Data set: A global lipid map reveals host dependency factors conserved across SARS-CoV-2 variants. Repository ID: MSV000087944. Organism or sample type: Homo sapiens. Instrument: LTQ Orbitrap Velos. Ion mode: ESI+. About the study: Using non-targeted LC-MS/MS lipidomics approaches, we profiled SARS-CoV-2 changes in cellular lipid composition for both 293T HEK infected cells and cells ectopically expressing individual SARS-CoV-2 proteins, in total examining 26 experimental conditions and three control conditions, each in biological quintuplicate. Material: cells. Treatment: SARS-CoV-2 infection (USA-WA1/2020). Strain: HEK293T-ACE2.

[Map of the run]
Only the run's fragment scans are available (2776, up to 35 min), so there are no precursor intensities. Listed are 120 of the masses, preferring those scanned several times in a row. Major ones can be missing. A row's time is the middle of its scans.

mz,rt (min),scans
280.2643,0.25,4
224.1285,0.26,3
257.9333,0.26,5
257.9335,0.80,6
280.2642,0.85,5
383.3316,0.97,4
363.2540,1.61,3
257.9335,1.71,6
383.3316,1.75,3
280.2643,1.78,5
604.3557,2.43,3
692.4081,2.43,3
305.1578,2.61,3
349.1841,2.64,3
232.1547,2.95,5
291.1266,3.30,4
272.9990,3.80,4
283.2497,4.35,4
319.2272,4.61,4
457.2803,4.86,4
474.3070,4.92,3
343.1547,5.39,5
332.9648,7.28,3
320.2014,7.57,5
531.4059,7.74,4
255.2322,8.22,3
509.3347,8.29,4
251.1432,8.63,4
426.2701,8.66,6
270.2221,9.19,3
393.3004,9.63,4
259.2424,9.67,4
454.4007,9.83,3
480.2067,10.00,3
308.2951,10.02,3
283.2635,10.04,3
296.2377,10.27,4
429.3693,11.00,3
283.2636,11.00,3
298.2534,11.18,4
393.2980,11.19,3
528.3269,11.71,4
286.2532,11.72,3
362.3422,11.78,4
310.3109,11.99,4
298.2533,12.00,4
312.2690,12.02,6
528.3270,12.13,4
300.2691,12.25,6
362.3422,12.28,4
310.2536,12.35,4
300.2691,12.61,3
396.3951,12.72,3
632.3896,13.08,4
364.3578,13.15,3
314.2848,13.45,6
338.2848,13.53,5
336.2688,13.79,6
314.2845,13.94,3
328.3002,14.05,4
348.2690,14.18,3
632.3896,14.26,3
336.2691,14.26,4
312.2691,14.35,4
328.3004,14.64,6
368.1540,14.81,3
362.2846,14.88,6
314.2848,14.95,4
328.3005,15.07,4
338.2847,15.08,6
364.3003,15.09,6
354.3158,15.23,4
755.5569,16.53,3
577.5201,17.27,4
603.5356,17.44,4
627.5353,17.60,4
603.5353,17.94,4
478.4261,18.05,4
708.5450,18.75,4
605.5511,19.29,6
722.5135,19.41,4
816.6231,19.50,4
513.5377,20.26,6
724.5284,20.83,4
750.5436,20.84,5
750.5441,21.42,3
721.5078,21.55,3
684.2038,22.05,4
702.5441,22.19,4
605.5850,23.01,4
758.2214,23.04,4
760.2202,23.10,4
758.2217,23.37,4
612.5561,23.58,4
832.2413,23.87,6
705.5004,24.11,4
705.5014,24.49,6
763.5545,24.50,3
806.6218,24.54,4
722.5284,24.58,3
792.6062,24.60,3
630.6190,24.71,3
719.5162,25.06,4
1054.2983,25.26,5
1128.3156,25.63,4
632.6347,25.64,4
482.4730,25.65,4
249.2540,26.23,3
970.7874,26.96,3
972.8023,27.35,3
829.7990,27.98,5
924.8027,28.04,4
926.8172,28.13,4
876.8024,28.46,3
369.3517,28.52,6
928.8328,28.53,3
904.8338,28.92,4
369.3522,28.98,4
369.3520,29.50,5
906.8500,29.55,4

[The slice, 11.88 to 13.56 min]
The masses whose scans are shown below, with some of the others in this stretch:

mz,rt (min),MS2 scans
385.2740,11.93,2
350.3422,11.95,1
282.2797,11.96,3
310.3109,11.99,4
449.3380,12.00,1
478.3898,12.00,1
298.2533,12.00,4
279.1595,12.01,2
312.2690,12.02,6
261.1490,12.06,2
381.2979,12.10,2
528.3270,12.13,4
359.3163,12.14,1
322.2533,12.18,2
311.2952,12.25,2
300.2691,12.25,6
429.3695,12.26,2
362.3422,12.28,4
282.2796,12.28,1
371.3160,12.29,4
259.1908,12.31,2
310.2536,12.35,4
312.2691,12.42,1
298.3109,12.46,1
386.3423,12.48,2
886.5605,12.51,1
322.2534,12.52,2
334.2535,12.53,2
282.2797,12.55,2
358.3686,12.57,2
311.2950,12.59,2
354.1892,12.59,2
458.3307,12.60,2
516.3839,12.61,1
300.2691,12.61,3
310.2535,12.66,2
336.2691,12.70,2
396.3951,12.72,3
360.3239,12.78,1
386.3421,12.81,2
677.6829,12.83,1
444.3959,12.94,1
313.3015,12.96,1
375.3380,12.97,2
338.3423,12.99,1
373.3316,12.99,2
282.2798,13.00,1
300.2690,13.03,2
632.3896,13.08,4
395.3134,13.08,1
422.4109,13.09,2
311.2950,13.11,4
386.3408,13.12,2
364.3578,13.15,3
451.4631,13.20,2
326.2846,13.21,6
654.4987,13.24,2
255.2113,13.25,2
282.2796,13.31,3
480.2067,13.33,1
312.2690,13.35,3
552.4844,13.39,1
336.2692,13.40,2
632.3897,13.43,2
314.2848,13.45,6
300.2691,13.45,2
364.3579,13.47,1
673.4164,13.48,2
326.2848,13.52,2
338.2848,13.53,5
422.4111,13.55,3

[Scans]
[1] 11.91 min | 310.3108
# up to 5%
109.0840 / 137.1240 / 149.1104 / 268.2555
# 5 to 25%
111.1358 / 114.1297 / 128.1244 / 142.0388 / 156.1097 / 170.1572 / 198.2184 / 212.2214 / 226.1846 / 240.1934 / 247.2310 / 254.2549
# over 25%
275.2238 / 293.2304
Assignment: Tentative composition C20H40NO+. Some main peaks are unassigned, so the spectrum may be mixed.

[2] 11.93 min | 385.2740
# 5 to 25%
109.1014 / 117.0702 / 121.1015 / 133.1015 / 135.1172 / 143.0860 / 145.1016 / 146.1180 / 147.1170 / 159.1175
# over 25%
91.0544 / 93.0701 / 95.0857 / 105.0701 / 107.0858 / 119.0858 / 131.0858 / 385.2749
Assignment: Composition C25H37O3+; not identified further. Confidence 1.00.
Peak formulas, by exact mass: 91.0544 C7H7+; 93.0701 C7H9+; 95.0857 C7H11+; 105.0701 C8H9+; 107.0858 C8H11+; 109.1014 C8H13+; 117.0702 C9H9+; 119.0858 C9H11+; 121.1015 C9H13+; 131.0858 C10H11+; 133.1015 C10H13+; 135.1172 C10H15+; 143.0860 C11H11+; 145.1016 C11H13+; 147.1170 C11H15+; 159.1175 C12H15+; 385.2749 C25H37O3+ (precursor)

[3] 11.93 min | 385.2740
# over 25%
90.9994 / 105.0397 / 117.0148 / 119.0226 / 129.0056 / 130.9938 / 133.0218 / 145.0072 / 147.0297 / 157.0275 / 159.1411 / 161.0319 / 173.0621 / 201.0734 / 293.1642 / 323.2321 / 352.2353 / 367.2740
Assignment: Composition C25H37O3+; not identified further. A better scan would help confirm this. Some main peaks are unassigned, so the spectrum may be mixed.

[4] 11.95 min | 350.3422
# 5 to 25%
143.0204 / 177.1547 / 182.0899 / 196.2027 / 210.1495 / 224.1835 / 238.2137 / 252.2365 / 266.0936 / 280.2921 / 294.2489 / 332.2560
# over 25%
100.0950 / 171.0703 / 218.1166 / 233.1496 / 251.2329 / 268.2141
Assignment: Tentative composition C23H44NO+. This ion alone may not settle the call. Some main peaks are unassigned, so the spectrum may be mixed.

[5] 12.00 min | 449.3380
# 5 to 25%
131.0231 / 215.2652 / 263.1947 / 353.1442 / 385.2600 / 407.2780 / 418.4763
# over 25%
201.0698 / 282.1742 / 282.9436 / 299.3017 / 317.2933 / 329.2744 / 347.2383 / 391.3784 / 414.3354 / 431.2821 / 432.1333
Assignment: Tentative composition C26H45N2O4+. A better scan would help confirm this. Some main peaks are unassigned, so the spectrum may be mixed.

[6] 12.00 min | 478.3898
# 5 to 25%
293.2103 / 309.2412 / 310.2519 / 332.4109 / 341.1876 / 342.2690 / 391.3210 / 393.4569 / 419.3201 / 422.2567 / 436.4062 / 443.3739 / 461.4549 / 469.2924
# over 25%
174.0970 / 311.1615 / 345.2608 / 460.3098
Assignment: Tentative composition C29H52NO4+. Some main peaks are unassigned, so the spectrum may be mixed.

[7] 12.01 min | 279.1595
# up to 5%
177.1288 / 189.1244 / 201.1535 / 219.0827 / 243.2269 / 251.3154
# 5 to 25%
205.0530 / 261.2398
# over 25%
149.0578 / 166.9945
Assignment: Composition C16H23O4+; not identified further. A better scan would help confirm this. Some main peaks are unassigned, so the spectrum may be mixed.

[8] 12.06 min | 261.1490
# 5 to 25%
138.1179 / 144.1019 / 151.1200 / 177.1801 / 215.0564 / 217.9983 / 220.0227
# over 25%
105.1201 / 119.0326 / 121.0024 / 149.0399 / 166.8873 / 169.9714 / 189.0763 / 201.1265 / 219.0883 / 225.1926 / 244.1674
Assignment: Tentative composition C16H21O3+. A better scan would help confirm this. Some main peaks are unassigned, so the spectrum may be mixed.

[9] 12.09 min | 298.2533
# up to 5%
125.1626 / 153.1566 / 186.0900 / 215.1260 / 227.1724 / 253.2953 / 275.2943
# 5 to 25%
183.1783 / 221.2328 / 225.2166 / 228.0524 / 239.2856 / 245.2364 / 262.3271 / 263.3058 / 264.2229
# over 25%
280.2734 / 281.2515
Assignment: Tentative composition C21H32N+. A better scan would help confirm this. Some main peaks are unassigned, so the spectrum may be mixed.

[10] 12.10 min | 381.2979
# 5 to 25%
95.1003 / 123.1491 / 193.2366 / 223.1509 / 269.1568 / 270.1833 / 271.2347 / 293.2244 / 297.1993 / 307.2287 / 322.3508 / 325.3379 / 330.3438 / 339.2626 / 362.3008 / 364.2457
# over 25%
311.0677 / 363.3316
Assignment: Tentative composition C21H42NaO4+. This ion alone may not settle the call. Some main peaks are unassigned, so the spectrum may be mixed.

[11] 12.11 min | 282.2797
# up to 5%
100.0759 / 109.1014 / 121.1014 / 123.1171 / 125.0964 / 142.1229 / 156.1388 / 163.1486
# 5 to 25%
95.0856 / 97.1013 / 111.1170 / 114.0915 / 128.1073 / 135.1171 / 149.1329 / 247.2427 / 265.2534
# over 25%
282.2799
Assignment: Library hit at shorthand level: FA 18:1 amide | C18H35NO | [M+H]+. (fatty acid amide).
Peak formulas, by exact mass: 95.0856 C7H11+; 97.1013 C7H13+; 100.0759 C5H10NO+; 109.1014 C8H13+; 111.1170 C8H15+; 114.0915 C6H12NO+; 121.1014 C9H13+; 123.1171 C9H15+; 125.0964 C8H13O+; 128.1073 C7H14NO+; 135.1171 C10H15+; 142.1229 C8H16NO+; 149.1329 C11H17+; 156.1388 C9H18NO+; 247.2427 C18H31+; 265.2534 C18H33O+; 282.2799 C18H36NO+ (precursor)

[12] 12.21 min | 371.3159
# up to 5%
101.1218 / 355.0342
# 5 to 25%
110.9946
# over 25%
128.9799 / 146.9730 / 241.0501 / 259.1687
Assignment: Composition C22H43O4+; not identified further. A better scan would help confirm this. Some main peaks are unassigned, so the spectrum may be mixed.

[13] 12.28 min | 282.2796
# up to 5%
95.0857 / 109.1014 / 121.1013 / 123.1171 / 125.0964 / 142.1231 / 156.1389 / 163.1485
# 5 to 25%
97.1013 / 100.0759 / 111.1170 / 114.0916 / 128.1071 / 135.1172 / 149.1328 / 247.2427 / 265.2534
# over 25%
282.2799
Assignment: FA 18:1 amide, C18H35NO, [M+H]+ (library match). Double-bond position and branching are not determined. Compound class: fatty acid amide.
Peak formulas, by exact mass: 95.0857 C7H11+; 97.1013 C7H13+; 100.0759 C5H10NO+; 109.1014 C8H13+; 111.1170 C8H15+; 114.0916 C6H12NO+; 121.1013 C9H13+; 123.1171 C9H15+; 125.0964 C8H13O+; 128.1071 C7H14NO+; 135.1172 C10H15+; 142.1231 C8H16NO+; 149.1328 C11H17+; 156.1389 C9H18NO+; 247.2427 C18H31+; 265.2534 C18H33O+; 282.2799 C18H36NO+ (precursor)

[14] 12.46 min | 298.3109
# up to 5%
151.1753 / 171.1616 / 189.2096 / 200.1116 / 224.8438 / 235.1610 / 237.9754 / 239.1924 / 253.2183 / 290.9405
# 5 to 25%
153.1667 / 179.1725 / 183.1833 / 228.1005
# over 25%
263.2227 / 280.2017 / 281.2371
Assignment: Composition C19H40NO+; not identified further. Some main peaks are unassigned, so the spectrum may be mixed.

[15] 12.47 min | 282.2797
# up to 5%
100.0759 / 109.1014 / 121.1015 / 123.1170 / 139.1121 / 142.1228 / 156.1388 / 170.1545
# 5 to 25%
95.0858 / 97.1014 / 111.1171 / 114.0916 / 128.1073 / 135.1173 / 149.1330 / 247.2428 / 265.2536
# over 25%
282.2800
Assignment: FA 18:1 amide, C18H35NO, [M+H]+ (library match). Belongs to fatty acid amide.
Peak formulas, by exact mass: 95.0858 C7H11+; 97.1014 C7H13+; 100.0759 C5H10NO+; 109.1014 C8H13+; 111.1171 C8H15+; 114.0916 C6H12NO+; 121.1015 C9H13+; 123.1170 C9H15+; 128.1073 C7H14NO+; 135.1173 C10H15+; 139.1121 C9H15O+; 142.1228 C8H16NO+; 149.1330 C11H17+; 156.1388 C9H18NO+; 170.1545 C10H20NO+; 247.2428 C18H31+; 265.2536 C18H33O+; 282.2800 C18H36NO+ (precursor)

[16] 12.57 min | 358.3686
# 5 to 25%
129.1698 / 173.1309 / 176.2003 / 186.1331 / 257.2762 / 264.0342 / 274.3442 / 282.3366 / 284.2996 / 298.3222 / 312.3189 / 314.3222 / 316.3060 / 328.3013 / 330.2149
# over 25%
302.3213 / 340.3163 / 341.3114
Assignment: Tentative composition C22H48NO2+. Some main peaks are unassigned, so the spectrum may be mixed.

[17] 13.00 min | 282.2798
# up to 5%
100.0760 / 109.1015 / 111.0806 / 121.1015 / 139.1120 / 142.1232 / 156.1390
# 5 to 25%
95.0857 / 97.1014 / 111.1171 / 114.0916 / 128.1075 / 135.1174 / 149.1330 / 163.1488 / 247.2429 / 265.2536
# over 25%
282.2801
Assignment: Lipid FA 18:1 amide (C18H35NO, [M+H]+), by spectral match. Double-bond position and branching are not determined.
Peak formulas, by exact mass: 95.0857 C7H11+; 97.1014 C7H13+; 100.0760 C5H10NO+; 109.1015 C8H13+; 111.0806 C7H11O+; 111.1171 C8H15+; 114.0916 C6H12NO+; 121.1015 C9H13+; 128.1075 C7H14NO+; 135.1174 C10H15+; 139.1120 C9H15O+; 142.1232 C8H16NO+; 149.1330 C11H17+; 156.1390 C9H18NO+; 247.2429 C18H31+; 265.2536 C18H33O+; 282.2801 C18H36NO+ (precursor)

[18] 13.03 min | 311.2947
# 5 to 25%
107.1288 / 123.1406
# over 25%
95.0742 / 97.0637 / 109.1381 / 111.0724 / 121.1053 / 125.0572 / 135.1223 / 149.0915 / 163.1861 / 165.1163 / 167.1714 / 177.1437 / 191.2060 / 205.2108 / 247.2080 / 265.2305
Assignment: Tentative composition C20H39O2+. Some main peaks are unassigned, so the spectrum may be mixed.

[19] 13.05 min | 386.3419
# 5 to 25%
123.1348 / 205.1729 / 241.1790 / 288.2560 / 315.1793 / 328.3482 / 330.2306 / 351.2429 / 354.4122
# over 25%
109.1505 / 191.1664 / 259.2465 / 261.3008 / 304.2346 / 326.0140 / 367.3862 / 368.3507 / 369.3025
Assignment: Tentative composition C26H44NO+. A better scan would help confirm this. Some main peaks are unassigned, so the spectrum may be mixed.

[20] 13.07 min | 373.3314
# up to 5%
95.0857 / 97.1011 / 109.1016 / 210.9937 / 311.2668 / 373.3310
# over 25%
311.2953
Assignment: [M+H]+ of C22H44O4; a weak lead is 2-(2-hydroxyethoxy)ethyl octadecanoate, CCCCCCCCCCCCCCCCCC(=O)OCCOCCO or something close to it. Confidence 0.60.
Peak formulas, by exact mass: 311.2953 C20H39O2+; 373.3310 C22H45O4+ (precursor)

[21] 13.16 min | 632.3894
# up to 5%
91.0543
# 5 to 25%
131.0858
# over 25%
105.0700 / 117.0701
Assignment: Fragments with one fitting formula: 131.0858 C10H11+, 117.0701 C9H9+, 105.0700 C8H9+. Formula candidates: C46H50NO+ 0.43; C32H55N3NaO8+ 0.14. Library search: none.

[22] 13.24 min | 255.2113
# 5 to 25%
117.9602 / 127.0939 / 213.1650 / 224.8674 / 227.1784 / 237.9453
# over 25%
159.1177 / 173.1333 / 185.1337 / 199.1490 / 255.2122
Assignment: Tentative composition C19H27+. Confidence 0.66.
Peak formulas, by exact mass: 159.1177 C12H15+; 173.1333 C13H17+; 185.1337 C14H17+; 199.1490 C15H19+; 213.1650 C16H21+; 255.2122 C19H27+ (precursor)

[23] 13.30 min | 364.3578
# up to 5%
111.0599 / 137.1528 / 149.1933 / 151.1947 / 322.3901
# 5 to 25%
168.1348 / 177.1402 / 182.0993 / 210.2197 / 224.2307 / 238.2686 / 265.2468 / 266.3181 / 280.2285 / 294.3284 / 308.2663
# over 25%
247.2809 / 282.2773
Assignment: Tentative composition C24H46NO+.

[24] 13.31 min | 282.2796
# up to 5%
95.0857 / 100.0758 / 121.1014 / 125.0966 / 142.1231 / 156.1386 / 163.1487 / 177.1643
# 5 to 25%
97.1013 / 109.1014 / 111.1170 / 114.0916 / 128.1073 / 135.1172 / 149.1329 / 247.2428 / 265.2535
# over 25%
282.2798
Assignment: Composition C18H36NO+; not identified further. Confidence 1.00. Likely class: Fatty Acyls.
Peak formulas, by exact mass: 95.0857 C7H11+; 97.1013 C7H13+; 100.0758 C5H10NO+; 109.1014 C8H13+; 111.1170 C8H15+; 114.0916 C6H12NO+; 121.1014 C9H13+; 125.0966 C8H13O+; 128.1073 C7H14NO+; 135.1172 C10H15+; 142.1231 C8H16NO+; 149.1329 C11H17+; 156.1386 C9H18NO+; 247.2428 C18H31+; 265.2535 C18H33O+; 282.2798 C18H36NO+ (precursor)

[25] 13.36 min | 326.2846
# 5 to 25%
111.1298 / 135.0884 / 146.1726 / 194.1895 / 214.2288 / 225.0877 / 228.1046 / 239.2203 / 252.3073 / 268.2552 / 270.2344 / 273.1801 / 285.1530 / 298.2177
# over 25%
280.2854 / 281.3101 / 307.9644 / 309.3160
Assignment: Tentative composition C23H36N+. A better scan would help confirm this. Some main peaks are unassigned, so the spectrum may be mixed.

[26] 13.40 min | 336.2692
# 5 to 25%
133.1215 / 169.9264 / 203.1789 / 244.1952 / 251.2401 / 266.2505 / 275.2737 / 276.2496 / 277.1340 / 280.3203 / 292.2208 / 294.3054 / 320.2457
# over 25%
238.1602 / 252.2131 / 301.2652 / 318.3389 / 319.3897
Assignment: Tentative composition C24H34N+. A better scan would help confirm this. Some main peaks are unassigned, so the spectrum may be mixed.

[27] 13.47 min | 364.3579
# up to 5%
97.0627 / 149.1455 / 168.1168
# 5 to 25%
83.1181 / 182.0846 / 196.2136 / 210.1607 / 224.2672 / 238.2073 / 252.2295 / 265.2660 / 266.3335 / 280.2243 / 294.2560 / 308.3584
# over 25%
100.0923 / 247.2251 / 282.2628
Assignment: Tentative composition C24H46NO+. A better scan would help confirm this. Some main peaks are unassigned, so the spectrum may be mixed.

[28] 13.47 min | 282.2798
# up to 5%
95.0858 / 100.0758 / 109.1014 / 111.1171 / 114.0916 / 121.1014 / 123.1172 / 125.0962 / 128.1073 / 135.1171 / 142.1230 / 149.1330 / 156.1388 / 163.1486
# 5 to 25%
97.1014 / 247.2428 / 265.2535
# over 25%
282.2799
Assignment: FA 18:1 amide, C18H35NO, [M+H]+ (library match).
Peak formulas, by exact mass: 95.0858 C7H11+; 97.1014 C7H13+; 100.0758 C5H10NO+; 109.1014 C8H13+; 111.1171 C8H15+; 114.0916 C6H12NO+; 121.1014 C9H13+; 123.1172 C9H15+; 125.0962 C8H13O+; 128.1073 C7H14NO+; 135.1171 C10H15+; 142.1230 C8H16NO+; 149.1330 C11H17+; 156.1388 C9H18NO+; 247.2428 C18H31+; 265.2535 C18H33O+; 282.2799 C18H36NO+ (precursor)

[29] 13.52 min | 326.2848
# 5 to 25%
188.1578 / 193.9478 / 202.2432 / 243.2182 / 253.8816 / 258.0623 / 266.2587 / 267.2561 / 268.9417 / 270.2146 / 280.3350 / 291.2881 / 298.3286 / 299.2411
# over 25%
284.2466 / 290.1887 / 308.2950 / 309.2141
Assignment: Tentative composition C23H36N+. A better scan would help confirm this. Some main peaks are unassigned, so the spectrum may be mixed.

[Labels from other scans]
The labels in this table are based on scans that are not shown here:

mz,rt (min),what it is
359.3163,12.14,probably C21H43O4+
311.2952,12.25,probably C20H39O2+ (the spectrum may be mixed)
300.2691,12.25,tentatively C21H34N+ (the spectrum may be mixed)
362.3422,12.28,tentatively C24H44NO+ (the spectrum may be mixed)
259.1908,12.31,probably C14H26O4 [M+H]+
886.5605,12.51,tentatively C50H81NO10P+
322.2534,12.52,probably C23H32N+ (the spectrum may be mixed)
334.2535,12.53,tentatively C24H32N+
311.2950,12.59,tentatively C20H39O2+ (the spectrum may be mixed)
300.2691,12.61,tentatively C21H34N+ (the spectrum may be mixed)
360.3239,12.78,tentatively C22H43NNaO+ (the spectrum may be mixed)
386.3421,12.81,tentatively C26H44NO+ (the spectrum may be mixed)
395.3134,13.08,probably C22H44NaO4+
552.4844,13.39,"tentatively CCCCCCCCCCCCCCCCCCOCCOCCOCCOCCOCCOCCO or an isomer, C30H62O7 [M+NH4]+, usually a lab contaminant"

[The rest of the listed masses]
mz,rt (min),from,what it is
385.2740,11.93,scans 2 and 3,C25H37O3+
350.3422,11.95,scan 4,tentatively C23H44NO+ (the spectrum may be mixed)
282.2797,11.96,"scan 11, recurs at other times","putatively FA 18:1 amide, C18H35NO [M+H]+, usually a lab contaminant (perhaps background, or a peak's tail)"
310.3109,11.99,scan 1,tentatively C20H40NO+ (the spectrum may be mixed)
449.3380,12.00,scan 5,tentatively C26H45N2O4+ (the spectrum may be mixed)
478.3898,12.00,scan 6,tentatively C29H52NO4+ (the spectrum may be mixed)
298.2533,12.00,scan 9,tentatively C21H32N+ (the spectrum may be mixed)
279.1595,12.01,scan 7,probably C16H23O4+ (the spectrum may be mixed)
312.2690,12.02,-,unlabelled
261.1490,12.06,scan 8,tentatively C16H21O3+ (the spectrum may be mixed)
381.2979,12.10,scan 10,tentatively C21H42NaO4+ (the spectrum may be mixed)
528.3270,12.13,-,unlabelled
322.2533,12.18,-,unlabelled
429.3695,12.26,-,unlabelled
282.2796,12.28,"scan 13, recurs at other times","putatively FA 18:1 amide, C18H35NO [M+H]+, usually a lab contaminant (perhaps background, or a peak's tail)"
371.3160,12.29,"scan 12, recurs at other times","probably C22H43O4+ (the spectrum may be mixed) (perhaps background, or a peak's tail)"
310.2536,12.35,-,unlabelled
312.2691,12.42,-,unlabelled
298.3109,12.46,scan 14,probably C19H40NO+ (the spectrum may be mixed)
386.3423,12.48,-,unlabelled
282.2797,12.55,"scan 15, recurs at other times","putatively FA 18:1 amide, C18H35NO [M+H]+, usually a lab contaminant (perhaps background, or a peak's tail)"
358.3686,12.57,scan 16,tentatively C22H48NO2+ (the spectrum may be mixed)
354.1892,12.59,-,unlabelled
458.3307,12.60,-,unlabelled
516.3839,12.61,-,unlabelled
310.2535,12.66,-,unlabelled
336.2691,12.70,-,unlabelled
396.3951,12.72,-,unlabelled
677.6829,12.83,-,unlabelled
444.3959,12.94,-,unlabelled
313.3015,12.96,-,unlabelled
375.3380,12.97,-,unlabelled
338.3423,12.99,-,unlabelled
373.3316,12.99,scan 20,"tentatively 2-(2-hydroxyethoxy)ethyl octadecanoate or an isomer, C22H44O4 [M+H]+, usually a lab contaminant"
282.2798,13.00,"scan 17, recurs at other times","putatively FA 18:1 amide, C18H35NO [M+H]+, usually a lab contaminant (perhaps background, or a peak's tail)"
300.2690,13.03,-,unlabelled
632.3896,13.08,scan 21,unlabelled
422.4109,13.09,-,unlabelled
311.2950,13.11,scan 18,tentatively C20H39O2+ (the spectrum may be mixed)
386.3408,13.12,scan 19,tentatively C26H44NO+ (the spectrum may be mixed)
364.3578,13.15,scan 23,tentatively C24H46NO+
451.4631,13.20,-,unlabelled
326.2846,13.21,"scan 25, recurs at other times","tentatively C23H36N+ (the spectrum may be mixed) (perhaps background, or a peak's tail)"
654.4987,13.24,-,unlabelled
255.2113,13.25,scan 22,tentatively C19H27+
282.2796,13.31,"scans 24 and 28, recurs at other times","putatively FA 18:1 amide, C18H35NO [M+H]+, usually a lab contaminant (perhaps background, or a peak's tail)"
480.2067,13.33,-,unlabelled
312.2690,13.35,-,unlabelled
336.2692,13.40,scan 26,tentatively C24H34N+ (the spectrum may be mixed)
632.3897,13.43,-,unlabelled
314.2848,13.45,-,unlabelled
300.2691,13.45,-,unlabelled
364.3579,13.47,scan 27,tentatively C24H46NO+ (the spectrum may be mixed)
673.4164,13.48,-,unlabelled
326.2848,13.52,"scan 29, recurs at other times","tentatively C23H36N+ (the spectrum may be mixed) (perhaps background, or a peak's tail)"
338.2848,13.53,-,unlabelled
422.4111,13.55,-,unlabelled